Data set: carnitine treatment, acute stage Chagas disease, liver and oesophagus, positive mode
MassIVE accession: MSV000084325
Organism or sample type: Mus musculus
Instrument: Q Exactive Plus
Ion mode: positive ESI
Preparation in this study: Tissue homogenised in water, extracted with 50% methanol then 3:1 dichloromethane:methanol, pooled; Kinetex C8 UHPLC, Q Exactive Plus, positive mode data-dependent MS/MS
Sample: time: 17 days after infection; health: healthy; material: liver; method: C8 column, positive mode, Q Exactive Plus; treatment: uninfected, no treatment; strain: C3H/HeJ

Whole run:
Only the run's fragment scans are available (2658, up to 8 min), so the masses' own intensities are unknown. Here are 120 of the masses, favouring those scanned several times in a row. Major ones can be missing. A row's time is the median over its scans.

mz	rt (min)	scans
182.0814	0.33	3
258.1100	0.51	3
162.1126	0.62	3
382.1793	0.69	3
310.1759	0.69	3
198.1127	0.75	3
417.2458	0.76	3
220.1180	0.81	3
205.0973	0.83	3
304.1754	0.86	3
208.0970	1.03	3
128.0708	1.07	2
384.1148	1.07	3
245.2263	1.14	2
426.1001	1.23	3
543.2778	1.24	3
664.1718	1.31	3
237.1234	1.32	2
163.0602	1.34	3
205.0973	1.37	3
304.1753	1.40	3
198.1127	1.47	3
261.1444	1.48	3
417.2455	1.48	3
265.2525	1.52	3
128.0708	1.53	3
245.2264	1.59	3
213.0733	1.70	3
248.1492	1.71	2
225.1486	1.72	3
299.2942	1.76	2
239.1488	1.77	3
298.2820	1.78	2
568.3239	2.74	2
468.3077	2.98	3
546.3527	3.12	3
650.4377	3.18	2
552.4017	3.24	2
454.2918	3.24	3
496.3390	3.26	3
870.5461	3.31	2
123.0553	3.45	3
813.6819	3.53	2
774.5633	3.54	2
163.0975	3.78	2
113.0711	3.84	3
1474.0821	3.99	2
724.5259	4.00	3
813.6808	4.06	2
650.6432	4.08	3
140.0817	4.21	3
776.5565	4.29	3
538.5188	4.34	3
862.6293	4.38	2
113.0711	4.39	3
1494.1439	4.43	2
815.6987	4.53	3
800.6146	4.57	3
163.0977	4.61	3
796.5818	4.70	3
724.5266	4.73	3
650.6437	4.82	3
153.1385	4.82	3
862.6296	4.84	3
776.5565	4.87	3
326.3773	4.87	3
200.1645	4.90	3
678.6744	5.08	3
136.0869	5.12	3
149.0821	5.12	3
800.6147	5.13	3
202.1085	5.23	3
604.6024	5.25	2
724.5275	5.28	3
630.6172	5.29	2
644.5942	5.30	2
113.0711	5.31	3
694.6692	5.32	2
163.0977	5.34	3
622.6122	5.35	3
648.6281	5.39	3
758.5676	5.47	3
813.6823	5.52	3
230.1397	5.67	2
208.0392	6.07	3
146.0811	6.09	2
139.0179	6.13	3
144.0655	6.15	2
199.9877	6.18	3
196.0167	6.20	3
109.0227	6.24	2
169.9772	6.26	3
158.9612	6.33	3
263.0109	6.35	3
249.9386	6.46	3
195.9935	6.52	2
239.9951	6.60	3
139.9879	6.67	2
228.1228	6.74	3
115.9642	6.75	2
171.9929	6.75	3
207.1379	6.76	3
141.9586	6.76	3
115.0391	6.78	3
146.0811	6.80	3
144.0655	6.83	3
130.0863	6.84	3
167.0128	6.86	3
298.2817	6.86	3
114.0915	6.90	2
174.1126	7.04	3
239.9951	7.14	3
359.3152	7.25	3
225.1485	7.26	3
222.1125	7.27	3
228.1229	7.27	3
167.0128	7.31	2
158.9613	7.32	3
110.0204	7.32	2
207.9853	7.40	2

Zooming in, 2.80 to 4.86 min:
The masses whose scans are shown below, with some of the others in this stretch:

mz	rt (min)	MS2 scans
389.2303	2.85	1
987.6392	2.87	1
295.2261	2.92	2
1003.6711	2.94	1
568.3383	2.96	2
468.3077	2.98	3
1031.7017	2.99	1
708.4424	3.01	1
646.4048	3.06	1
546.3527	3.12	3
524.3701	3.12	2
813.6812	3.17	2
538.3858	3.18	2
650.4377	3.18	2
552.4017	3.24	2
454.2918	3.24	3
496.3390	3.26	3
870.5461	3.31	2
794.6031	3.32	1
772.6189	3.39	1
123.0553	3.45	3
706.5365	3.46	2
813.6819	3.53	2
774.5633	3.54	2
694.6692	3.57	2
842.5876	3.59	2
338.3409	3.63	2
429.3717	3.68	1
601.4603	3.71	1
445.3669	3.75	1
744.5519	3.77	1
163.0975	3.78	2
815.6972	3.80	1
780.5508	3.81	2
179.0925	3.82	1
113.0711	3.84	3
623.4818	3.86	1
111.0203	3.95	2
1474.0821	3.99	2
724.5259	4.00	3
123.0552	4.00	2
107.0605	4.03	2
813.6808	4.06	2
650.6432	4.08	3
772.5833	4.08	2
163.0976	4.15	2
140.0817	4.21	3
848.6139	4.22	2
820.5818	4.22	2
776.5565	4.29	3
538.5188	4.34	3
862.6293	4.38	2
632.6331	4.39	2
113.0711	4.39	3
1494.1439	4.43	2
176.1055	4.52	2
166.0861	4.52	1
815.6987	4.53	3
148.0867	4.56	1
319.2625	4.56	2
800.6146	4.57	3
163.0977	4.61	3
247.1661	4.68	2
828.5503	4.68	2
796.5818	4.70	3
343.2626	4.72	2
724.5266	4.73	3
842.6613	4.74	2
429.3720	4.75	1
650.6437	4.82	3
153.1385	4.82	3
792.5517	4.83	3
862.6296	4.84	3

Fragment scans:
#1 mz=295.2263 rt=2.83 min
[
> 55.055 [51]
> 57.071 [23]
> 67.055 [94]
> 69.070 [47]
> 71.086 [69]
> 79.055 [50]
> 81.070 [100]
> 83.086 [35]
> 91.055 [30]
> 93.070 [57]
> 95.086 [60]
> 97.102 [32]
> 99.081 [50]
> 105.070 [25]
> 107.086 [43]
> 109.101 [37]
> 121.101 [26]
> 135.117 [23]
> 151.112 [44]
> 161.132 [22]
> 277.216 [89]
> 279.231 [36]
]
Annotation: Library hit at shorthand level: FA 18:3;O | C18H30O3 | [M+H]+. The places of the oxygens and of any double bond are not determined. (fatty acid).
Peak assignments: m/z 277.216 C18H29O2+ (loss of H2O) | m/z 161.132 C12H17+ (loss of C6H14O3) | m/z 151.112 C10H15O+ (loss of C8H16O2) | m/z 135.117 C10H15+ (loss of C8H16O3) | m/z 121.101 C9H13+ (loss of C9H18O3) | m/z 109.101 C8H13+ (loss of C10H18O3) | m/z 107.086 C8H11+ (loss of C10H20O3) | m/z 105.070 C8H9+ (loss of C10H22O3) | m/z 99.081 C6H11O+ (loss of C12H20O2) | m/z 97.102 C7H13+ (loss of C11H18O3) | m/z 95.086 C7H11+ | m/z 93.070 C7H9+ | m/z 91.055 C7H7+ | m/z 83.086 C6H11+ | m/z 81.070 C6H9+ | m/z 79.055 C6H7+ | m/z 71.086 C5H11+ | m/z 69.070 C5H9+ | m/z 67.055 C5H7+ | m/z 57.071 C4H9+ | m/z 55.055 C4H7+

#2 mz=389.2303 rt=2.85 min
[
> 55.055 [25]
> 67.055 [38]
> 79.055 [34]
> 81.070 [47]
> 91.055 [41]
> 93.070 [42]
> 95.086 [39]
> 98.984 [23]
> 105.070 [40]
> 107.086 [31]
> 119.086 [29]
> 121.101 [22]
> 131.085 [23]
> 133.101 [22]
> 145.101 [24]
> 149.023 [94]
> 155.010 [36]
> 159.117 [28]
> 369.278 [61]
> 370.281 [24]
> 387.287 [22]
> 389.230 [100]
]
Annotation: Low-mass fragments fit 159.117 C12H15+, 145.101 C11H13+, 133.101 C10H13+, 131.085 C10H11+, 121.101 C9H13+, 119.086 C9H11+, 107.086 C8H11+, 105.070 C8H9+, 95.086 C7H11+, 93.070 C7H9+, 91.055 C7H7+, 81.070 C6H9+, 79.055 C6H7+, 67.055 C5H7+, 55.055 C4H7+. Commonly read as 91.055 (benzyl or tropylium), though other structures fit.

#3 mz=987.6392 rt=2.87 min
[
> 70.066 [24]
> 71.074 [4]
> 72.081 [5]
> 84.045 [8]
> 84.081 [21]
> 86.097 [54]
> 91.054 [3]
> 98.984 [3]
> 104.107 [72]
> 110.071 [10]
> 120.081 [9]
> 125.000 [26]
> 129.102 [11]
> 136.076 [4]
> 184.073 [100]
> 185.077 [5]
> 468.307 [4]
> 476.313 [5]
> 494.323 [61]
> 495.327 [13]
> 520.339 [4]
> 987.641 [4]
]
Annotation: Best ion formula, uncertain: C48H97N2O14P2+. Confidence 0.88. Class: Glycerophospholipids.
Peak assignments: m/z 987.641 precursor | m/z 476.313 C24H47NO6P+ | m/z 184.073 C5H15NO4P+ | m/z 136.076 C8H10NO+ | m/z 129.102 C6H13N2O+ | m/z 125.000 C2H6O4P+ | m/z 120.081 C8H10N+ | m/z 104.107 C5H14NO+ | m/z 86.097 C5H12N+ | m/z 84.081 C5H10N+ | m/z 84.045 C4H6NO+ | m/z 72.081 C4H10N+ | m/z 70.066 C4H8N+

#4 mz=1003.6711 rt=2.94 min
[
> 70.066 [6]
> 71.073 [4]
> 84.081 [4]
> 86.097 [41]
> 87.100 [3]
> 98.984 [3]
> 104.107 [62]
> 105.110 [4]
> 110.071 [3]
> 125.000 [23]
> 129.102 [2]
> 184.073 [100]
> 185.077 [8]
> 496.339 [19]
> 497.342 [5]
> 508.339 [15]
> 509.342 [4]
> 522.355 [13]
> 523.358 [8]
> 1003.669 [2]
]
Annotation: Low-mass fragments fit 104.107 C5H14NO+, 86.097 C5H12N+, 70.066 C4H8N+. Commonly read as 104.107 (choline), though other structures fit.

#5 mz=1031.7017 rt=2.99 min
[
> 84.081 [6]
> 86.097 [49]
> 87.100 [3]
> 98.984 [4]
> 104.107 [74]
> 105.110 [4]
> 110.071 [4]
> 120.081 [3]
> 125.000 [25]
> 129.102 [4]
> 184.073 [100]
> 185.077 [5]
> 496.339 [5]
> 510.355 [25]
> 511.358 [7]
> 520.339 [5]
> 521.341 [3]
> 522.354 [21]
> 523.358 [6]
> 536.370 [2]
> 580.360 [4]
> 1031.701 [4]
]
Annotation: Low-mass fragments fit 104.107 C5H14NO+, 86.097 C5H12N+, 84.081 C5H10N+. Commonly read as 104.107 (choline), though other structures fit.

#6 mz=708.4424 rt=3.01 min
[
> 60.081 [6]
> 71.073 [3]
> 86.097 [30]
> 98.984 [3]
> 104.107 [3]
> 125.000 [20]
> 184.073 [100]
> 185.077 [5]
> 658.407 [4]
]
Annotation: Best ion formula, uncertain: C35H67NO11P+.
Peak assignments: m/z 658.407 C34H61NO9P+ | m/z 184.073 C5H15NO4P+ | m/z 125.000 C2H6O4P+ | m/z 86.097 C5H12N+ | m/z 60.081 C3H10N+

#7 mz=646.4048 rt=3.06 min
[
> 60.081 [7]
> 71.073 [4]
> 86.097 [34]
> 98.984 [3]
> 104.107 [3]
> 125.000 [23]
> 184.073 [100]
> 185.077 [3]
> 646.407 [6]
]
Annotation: Best ion formula, uncertain: C33H61NO9P+.
Peak assignments: m/z 646.407 precursor | m/z 184.073 C5H15NO4P+ | m/z 125.000 C2H6O4P+ | m/z 86.097 C5H12N+ | m/z 60.081 C3H10N+

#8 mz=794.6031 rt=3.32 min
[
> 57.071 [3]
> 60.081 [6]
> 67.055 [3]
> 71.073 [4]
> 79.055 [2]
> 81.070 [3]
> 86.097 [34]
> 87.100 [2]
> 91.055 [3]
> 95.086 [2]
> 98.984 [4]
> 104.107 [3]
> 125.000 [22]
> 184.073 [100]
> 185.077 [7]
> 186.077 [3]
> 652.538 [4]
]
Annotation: Best ion formula, uncertain: C44H86NNaO7P+. Confidence 0.89. Class: Glycerophospholipids. Another ion of the same compound would help confirm this.
Peak assignments: m/z 86.097 C5H12N+ | m/z 60.081 C3H10N+

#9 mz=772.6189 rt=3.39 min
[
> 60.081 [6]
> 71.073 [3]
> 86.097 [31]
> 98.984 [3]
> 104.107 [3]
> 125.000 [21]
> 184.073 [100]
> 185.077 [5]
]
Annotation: [M+H]+ of PC O-36:2, C44H86NO7P (rule-based lipid annotation).
Peak assignments: m/z 184.073 C5H15NO4P+ | m/z 125.000 C2H6O4P+ | m/z 86.097 C5H12N+ | m/z 60.081 C3H10N+

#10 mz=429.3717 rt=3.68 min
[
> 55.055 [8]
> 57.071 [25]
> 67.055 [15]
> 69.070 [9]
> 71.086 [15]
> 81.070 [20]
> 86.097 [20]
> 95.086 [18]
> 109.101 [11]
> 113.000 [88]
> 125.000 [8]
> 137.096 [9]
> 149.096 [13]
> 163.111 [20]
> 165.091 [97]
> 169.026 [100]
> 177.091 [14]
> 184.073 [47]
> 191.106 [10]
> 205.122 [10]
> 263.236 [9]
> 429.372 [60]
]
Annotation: Low-mass fragments fit 109.101 C8H13+, 95.086 C7H11+, 86.097 C5H12N+, 81.070 C6H9+, 71.086 C5H11+, 69.070 C5H9+, 67.055 C5H7+, 57.071 C4H9+, 55.055 C4H7+.

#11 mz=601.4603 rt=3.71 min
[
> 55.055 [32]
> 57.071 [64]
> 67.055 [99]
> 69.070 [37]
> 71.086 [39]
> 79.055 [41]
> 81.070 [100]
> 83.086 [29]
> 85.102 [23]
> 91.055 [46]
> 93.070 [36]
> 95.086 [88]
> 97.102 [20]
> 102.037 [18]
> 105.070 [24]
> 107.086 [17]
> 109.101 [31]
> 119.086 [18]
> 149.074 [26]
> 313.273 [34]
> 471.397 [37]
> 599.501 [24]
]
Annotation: Low-mass fragments fit 119.086 C9H11+, 109.101 C8H13+, 107.086 C8H11+, 105.070 C8H9+, 97.102 C7H13+, 95.086 C7H11+, 93.070 C7H9+, 91.055 C7H7+, 85.102 C6H13+, 83.086 C6H11+, 81.070 C6H9+, 79.055 C6H7+, 71.086 C5H11+, 69.070 C5H9+, 67.055 C5H7+, 57.071 C4H9+, 55.055 C4H7+. Commonly read as 91.055 (benzyl or tropylium), though other structures fit.

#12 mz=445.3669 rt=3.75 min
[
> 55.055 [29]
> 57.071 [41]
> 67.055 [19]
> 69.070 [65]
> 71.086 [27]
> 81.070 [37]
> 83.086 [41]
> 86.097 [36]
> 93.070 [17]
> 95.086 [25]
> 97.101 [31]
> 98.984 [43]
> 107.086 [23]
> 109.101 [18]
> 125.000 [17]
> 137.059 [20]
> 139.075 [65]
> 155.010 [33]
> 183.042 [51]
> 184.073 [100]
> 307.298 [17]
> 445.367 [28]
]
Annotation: Low-mass fragments fit 109.101 C8H13+, 107.086 C8H11+, 97.101 C7H13+, 95.086 C7H11+, 93.070 C7H9+, 86.097 C5H12N+, 83.086 C6H11+, 81.070 C6H9+, 71.086 C5H11+, 69.070 C5H9+, 67.055 C5H7+, 57.071 C4H9+, 55.055 C4H7+.

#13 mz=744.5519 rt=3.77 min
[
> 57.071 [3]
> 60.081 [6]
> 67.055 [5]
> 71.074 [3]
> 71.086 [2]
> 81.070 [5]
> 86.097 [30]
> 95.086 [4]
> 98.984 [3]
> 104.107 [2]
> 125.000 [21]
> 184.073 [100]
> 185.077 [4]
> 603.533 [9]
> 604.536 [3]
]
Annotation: Ion formula C41H79NO8P+; adduct and structure open. Confidence 0.99. Class: Glycerophospholipids.
Peak assignments: m/z 603.533 C39H71O4+ (loss of C2H8NO4P) | m/z 184.073 C5H15NO4P+ | m/z 125.000 C2H6O4P+ | m/z 95.086 C7H11+ | m/z 86.097 C5H12N+ | m/z 81.070 C6H9+ | m/z 67.055 C5H7+ | m/z 60.081 C3H10N+

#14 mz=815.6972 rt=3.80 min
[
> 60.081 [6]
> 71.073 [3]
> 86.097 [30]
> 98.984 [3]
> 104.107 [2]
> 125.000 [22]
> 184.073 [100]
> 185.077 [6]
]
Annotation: sphingomyelin; SM 42:1;O2; C47H95N2O6P; [M+H]+. Sum composition; the individual chains are not resolved.
Peak assignments: m/z 184.073 C5H15NO4P+ | m/z 125.000 C2H6O4P+ | m/z 86.097 C5H12N+ | m/z 60.081 C3H10N+

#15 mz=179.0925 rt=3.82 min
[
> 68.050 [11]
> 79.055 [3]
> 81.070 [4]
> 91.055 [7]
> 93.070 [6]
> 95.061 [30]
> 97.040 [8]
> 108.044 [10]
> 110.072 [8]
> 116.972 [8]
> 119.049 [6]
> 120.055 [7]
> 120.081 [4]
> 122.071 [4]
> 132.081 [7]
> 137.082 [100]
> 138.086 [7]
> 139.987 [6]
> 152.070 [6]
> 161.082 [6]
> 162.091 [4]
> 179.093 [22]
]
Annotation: Ion formula C8H11N4O+; adduct and structure open. Confidence 0.96.
Peak assignments: m/z 179.093 precursor | m/z 161.082 C8H9N4+ (loss of H2O) | m/z 137.082 C6H9N4+ (loss of C2H2O) | m/z 120.055 C6H6N3+ (loss of C2H5NO) | m/z 110.072 C5H8N3+ (loss of C3H3NO) | m/z 108.044 C6H6NO+ (loss of C2H5N3) | m/z 97.040 C4H5N2O+ (loss of C4H6N2) | m/z 95.061 C5H7N2+ (loss of C3H4N2O) | m/z 68.050 C4H6N+ (loss of C4H5N3O)

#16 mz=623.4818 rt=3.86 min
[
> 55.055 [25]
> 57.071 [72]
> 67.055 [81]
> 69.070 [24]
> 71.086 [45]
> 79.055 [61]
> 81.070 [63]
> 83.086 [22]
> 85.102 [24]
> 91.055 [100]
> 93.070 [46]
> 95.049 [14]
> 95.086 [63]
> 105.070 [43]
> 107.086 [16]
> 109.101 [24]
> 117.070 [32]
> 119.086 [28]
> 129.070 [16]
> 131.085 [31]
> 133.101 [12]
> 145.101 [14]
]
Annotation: Candidate ion formulas, none certain: C44H63O2+, score 0.74. The first would be C44H62O2 as [M+H]+. Assuming C44H63O2+: fragment formulas: 145.101 C11H13+, 133.101 C10H13+, 131.085 C10H11+, 129.070 C10H9+, 119.086 C9H11+, 117.070 C9H9+, 109.101 C8H13+, 107.086 C8H11+, 105.070 C8H9+, 95.086 C7H11+, 95.049 C6H7O+, 93.070 C7H9+, 91.055 C7H7+, 85.102 C6H13+, 83.086 C6H11+, 81.070 C6H9+, 79.055 C6H7+, 71.086 C5H11+, 69.070 C5H9+, 67.055 C5H7+, 57.071 C4H9+, 55.055 C4H7+.

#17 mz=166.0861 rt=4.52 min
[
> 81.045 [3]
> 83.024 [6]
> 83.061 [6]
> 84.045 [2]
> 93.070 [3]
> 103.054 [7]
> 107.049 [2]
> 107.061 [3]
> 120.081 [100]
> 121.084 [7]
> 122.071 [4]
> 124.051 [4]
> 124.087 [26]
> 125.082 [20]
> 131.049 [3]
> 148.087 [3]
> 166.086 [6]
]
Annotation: Likely Phenylalanine, NC(Cc1ccccc1)C(=O)O (C9H11NO2, [M+H]+). Confidence 0.88. Class: Carboxylic acids and derivatives.
Structure candidates for C9H11NO2 [M+H]+, most likely first: Phenylalanine, NC(Cc1ccccc1)C(=O)O: 88% | something else: 12%
Peak assignments: m/z 166.086 precursor | m/z 120.081 C8H10N+ phenylalanine immonium | m/z 103.054 C8H7+ (loss of CH5NO2)

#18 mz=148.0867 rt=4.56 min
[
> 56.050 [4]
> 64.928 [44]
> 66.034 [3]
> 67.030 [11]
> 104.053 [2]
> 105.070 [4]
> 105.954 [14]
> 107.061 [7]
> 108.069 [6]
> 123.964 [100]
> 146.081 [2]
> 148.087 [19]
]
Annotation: Best ion formula, uncertain: C8H10N3+. Much of the strong signal is not assigned to this ion.

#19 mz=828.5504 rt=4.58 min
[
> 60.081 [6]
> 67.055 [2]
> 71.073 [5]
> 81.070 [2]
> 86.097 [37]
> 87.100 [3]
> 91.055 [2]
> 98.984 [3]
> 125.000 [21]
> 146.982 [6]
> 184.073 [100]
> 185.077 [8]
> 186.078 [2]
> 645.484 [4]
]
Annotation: Best ion formula, uncertain: C46H80NNaO8P+. Confidence 0.85. Class: Glycerophospholipids.
Peak assignments: m/z 146.982 C2H5NaO4P+ | m/z 86.097 C5H12N+ | m/z 60.081 C3H10N+

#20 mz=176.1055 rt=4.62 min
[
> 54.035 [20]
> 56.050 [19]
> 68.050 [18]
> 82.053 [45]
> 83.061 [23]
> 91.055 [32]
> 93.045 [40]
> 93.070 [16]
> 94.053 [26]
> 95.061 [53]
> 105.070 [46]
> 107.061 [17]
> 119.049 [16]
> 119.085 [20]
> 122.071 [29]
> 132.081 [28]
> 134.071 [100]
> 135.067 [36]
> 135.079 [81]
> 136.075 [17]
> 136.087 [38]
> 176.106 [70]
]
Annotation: Low-mass fragments fit 136.087 C7H10N3+, 134.071 C7H8N3+, 132.081 C9H10N+, 122.071 C6H8N3+, 119.085 C9H11+, 107.061 C6H7N2+, 105.070 C8H9+, 93.070 C7H9+, 91.055 C7H7+, 83.061 C4H7N2+, 68.050 C4H6N+, 56.050 C3H6N+, 54.035 C3H4N+. Commonly read as 91.055 (benzyl or tropylium), though other structures fit.

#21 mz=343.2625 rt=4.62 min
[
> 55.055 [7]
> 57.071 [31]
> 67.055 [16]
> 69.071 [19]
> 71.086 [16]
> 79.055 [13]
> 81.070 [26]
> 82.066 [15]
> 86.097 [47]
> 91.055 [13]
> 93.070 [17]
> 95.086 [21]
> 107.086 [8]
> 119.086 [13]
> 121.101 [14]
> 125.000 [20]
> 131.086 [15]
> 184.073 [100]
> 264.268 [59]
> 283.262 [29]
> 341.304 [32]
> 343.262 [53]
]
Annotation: Low-mass fragments fit 131.086 C10H11+, 121.101 C9H13+, 119.086 C9H11+, 107.086 C8H11+, 95.086 C7H11+, 93.070 C7H9+, 91.055 C7H7+, 86.097 C5H12N+, 82.066 C5H8N+, 81.070 C6H9+, 79.055 C6H7+, 71.086 C5H11+, 69.071 C5H9+, 67.055 C5H7+, 57.071 C4H9+, 55.055 C4H7+.

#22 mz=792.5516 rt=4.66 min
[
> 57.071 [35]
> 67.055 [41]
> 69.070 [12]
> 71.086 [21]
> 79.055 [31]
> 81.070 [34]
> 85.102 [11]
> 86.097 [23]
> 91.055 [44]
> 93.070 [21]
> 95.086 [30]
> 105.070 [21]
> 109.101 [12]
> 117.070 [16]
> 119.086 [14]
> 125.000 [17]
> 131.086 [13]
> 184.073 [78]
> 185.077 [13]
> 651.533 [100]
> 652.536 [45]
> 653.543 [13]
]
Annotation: Ion formula C45H79NO8P+; adduct and structure open. Confidence 0.98. Class: Glycerophospholipids.
Peak assignments: m/z 184.073 C5H15NO4P+ | m/z 131.086 C10H11+ | m/z 125.000 C2H6O4P+ | m/z 119.086 C9H11+ | m/z 117.070 C9H9+ | m/z 109.101 C8H13+ | m/z 105.070 C8H9+ | m/z 95.086 C7H11+ | m/z 93.070 C7H9+ | m/z 91.055 C7H7+ | m/z 86.097 C5H12N+ | m/z 85.102 C6H13+ | m/z 81.070 C6H9+ | m/z 79.055 C6H7+ | m/z 71.086 C5H11+ | m/z 69.070 C5H9+ | m/z 67.055 C5H7+ | m/z 57.071 C4H9+

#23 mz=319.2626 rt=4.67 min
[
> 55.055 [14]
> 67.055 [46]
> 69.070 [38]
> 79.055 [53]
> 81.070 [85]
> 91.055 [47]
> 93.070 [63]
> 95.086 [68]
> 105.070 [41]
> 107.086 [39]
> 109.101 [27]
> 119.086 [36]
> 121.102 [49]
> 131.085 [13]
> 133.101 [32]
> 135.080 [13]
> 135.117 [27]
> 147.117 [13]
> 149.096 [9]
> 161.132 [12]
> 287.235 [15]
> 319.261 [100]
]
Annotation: Candidate ion formulas, none certain: C21H35O2+, score 0.90. The first would be C21H34O2 as [M+H]+. Assuming C21H35O2+: fragment formulas: 161.132 C12H17+, 149.096 C10H13O+, 147.117 C11H15+, 135.117 C10H15+, 135.080 C9H11O+, 133.101 C10H13+, 131.085 C10H11+, 121.102 C9H13+, 119.086 C9H11+, 109.101 C8H13+, 107.086 C8H11+, 105.070 C8H9+, 95.086 C7H11+, 93.070 C7H9+, 91.055 C7H7+, 81.070 C6H9+, 79.055 C6H7+, 69.070 C5H9+, 67.055 C5H7+, 55.055 C4H7+. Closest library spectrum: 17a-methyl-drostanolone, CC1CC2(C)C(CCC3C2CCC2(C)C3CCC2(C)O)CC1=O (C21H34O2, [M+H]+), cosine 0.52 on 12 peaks; too weak to name it.

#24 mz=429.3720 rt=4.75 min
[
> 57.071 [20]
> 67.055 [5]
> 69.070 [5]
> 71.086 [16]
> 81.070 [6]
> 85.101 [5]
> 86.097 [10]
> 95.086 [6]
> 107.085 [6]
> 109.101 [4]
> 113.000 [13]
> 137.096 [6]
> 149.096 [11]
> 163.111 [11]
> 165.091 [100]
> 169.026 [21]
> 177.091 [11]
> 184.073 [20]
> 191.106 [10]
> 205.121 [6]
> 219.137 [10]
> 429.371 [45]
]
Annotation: Low-mass fragments fit 107.085 C8H11+, 95.086 C7H11+, 86.097 C5H12N+, 85.101 C6H13+, 81.070 C6H9+, 71.086 C5H11+, 67.055 C5H7+, 57.071 C4H9+.

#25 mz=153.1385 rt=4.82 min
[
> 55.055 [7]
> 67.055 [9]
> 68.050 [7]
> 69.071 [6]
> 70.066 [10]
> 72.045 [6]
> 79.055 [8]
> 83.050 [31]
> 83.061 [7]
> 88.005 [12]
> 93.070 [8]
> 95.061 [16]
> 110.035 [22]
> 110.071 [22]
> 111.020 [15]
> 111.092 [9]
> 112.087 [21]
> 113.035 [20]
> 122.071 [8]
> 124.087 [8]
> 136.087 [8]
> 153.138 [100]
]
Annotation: Ion formula C9H17N2+; adduct and structure open. A better scan would help confirm this.

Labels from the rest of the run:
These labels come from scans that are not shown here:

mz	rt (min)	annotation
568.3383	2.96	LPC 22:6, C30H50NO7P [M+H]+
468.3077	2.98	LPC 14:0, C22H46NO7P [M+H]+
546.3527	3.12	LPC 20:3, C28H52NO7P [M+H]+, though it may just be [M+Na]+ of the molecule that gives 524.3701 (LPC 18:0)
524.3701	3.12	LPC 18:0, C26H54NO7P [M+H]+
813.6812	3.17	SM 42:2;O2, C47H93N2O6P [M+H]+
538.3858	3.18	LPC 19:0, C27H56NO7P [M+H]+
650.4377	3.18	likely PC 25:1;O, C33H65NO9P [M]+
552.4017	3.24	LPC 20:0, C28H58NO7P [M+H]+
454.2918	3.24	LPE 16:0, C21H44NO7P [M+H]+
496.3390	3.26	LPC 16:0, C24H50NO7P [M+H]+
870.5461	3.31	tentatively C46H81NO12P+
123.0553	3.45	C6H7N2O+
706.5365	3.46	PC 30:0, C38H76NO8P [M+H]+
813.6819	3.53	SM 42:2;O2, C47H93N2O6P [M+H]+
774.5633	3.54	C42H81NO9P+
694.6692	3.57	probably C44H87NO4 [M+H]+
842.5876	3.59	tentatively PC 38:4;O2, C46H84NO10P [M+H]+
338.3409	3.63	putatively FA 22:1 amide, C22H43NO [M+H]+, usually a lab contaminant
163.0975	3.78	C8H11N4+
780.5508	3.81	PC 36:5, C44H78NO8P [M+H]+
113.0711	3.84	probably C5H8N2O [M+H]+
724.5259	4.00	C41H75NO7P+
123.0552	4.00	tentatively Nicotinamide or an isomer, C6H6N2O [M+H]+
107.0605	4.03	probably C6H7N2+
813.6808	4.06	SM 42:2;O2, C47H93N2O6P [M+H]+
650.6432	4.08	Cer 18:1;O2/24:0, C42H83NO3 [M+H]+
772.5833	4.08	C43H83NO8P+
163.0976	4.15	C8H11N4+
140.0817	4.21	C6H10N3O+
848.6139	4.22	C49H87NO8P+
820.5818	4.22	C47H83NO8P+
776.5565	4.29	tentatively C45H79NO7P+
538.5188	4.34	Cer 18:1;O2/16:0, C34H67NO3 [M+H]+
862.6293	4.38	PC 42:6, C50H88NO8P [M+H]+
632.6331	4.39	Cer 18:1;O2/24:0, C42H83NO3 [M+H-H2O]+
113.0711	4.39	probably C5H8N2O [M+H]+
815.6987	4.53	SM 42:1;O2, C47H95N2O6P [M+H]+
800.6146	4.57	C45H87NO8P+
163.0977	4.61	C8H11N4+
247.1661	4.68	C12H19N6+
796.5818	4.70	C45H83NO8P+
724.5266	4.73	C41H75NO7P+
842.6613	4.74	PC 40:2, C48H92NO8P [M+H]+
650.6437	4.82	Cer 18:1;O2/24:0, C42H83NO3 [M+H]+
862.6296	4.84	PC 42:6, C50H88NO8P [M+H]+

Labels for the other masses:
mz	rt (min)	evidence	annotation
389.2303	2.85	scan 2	not assigned
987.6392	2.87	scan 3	tentatively C48H97N2O14P2+
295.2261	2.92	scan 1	putatively FA 18:3;O, C18H30O3 [M+H]+
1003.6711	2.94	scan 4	not assigned
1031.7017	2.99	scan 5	not assigned
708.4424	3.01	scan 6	tentatively C35H67NO11P+
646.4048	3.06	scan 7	tentatively C33H61NO9P+
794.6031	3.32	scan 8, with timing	probably [M+Na]+ of the molecule that gives 772.6189 (PC O-36:2)
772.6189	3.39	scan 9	PC O-36:2, C44H86NO7P [M+H]+
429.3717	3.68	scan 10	not assigned
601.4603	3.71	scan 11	not assigned
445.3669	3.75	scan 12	not assigned
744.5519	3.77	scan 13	C41H79NO8P+
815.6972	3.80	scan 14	SM 42:1;O2, C47H95N2O6P [M+H]+
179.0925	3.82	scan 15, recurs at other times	C8H11N4O+ (perhaps background, or a peak's tail)
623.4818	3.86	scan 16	not assigned
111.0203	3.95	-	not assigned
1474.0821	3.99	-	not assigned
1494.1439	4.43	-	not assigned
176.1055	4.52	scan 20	not assigned
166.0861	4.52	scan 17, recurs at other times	likely Phenylalanine, C9H11NO2 [M+H]+ (perhaps background, or a peak's tail)
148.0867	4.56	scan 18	tentatively C8H10N3+ (the spectrum may be mixed)
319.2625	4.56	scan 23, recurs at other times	not assigned (perhaps background, or a peak's tail)
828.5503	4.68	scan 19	tentatively C46H80NNaO8P+
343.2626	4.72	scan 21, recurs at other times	not assigned (perhaps background, or a peak's tail)
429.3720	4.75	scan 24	not assigned
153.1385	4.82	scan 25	probably C9H17N2+
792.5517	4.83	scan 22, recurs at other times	C45H79NO8P+ (perhaps background, or a peak's tail)

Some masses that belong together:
- At 3.39 min, 2 masses probably come from one molecule, PC O-36:2 (C44H86NO7P): 772.6189 [M+H]+ and 794.6031 [M+Na]+.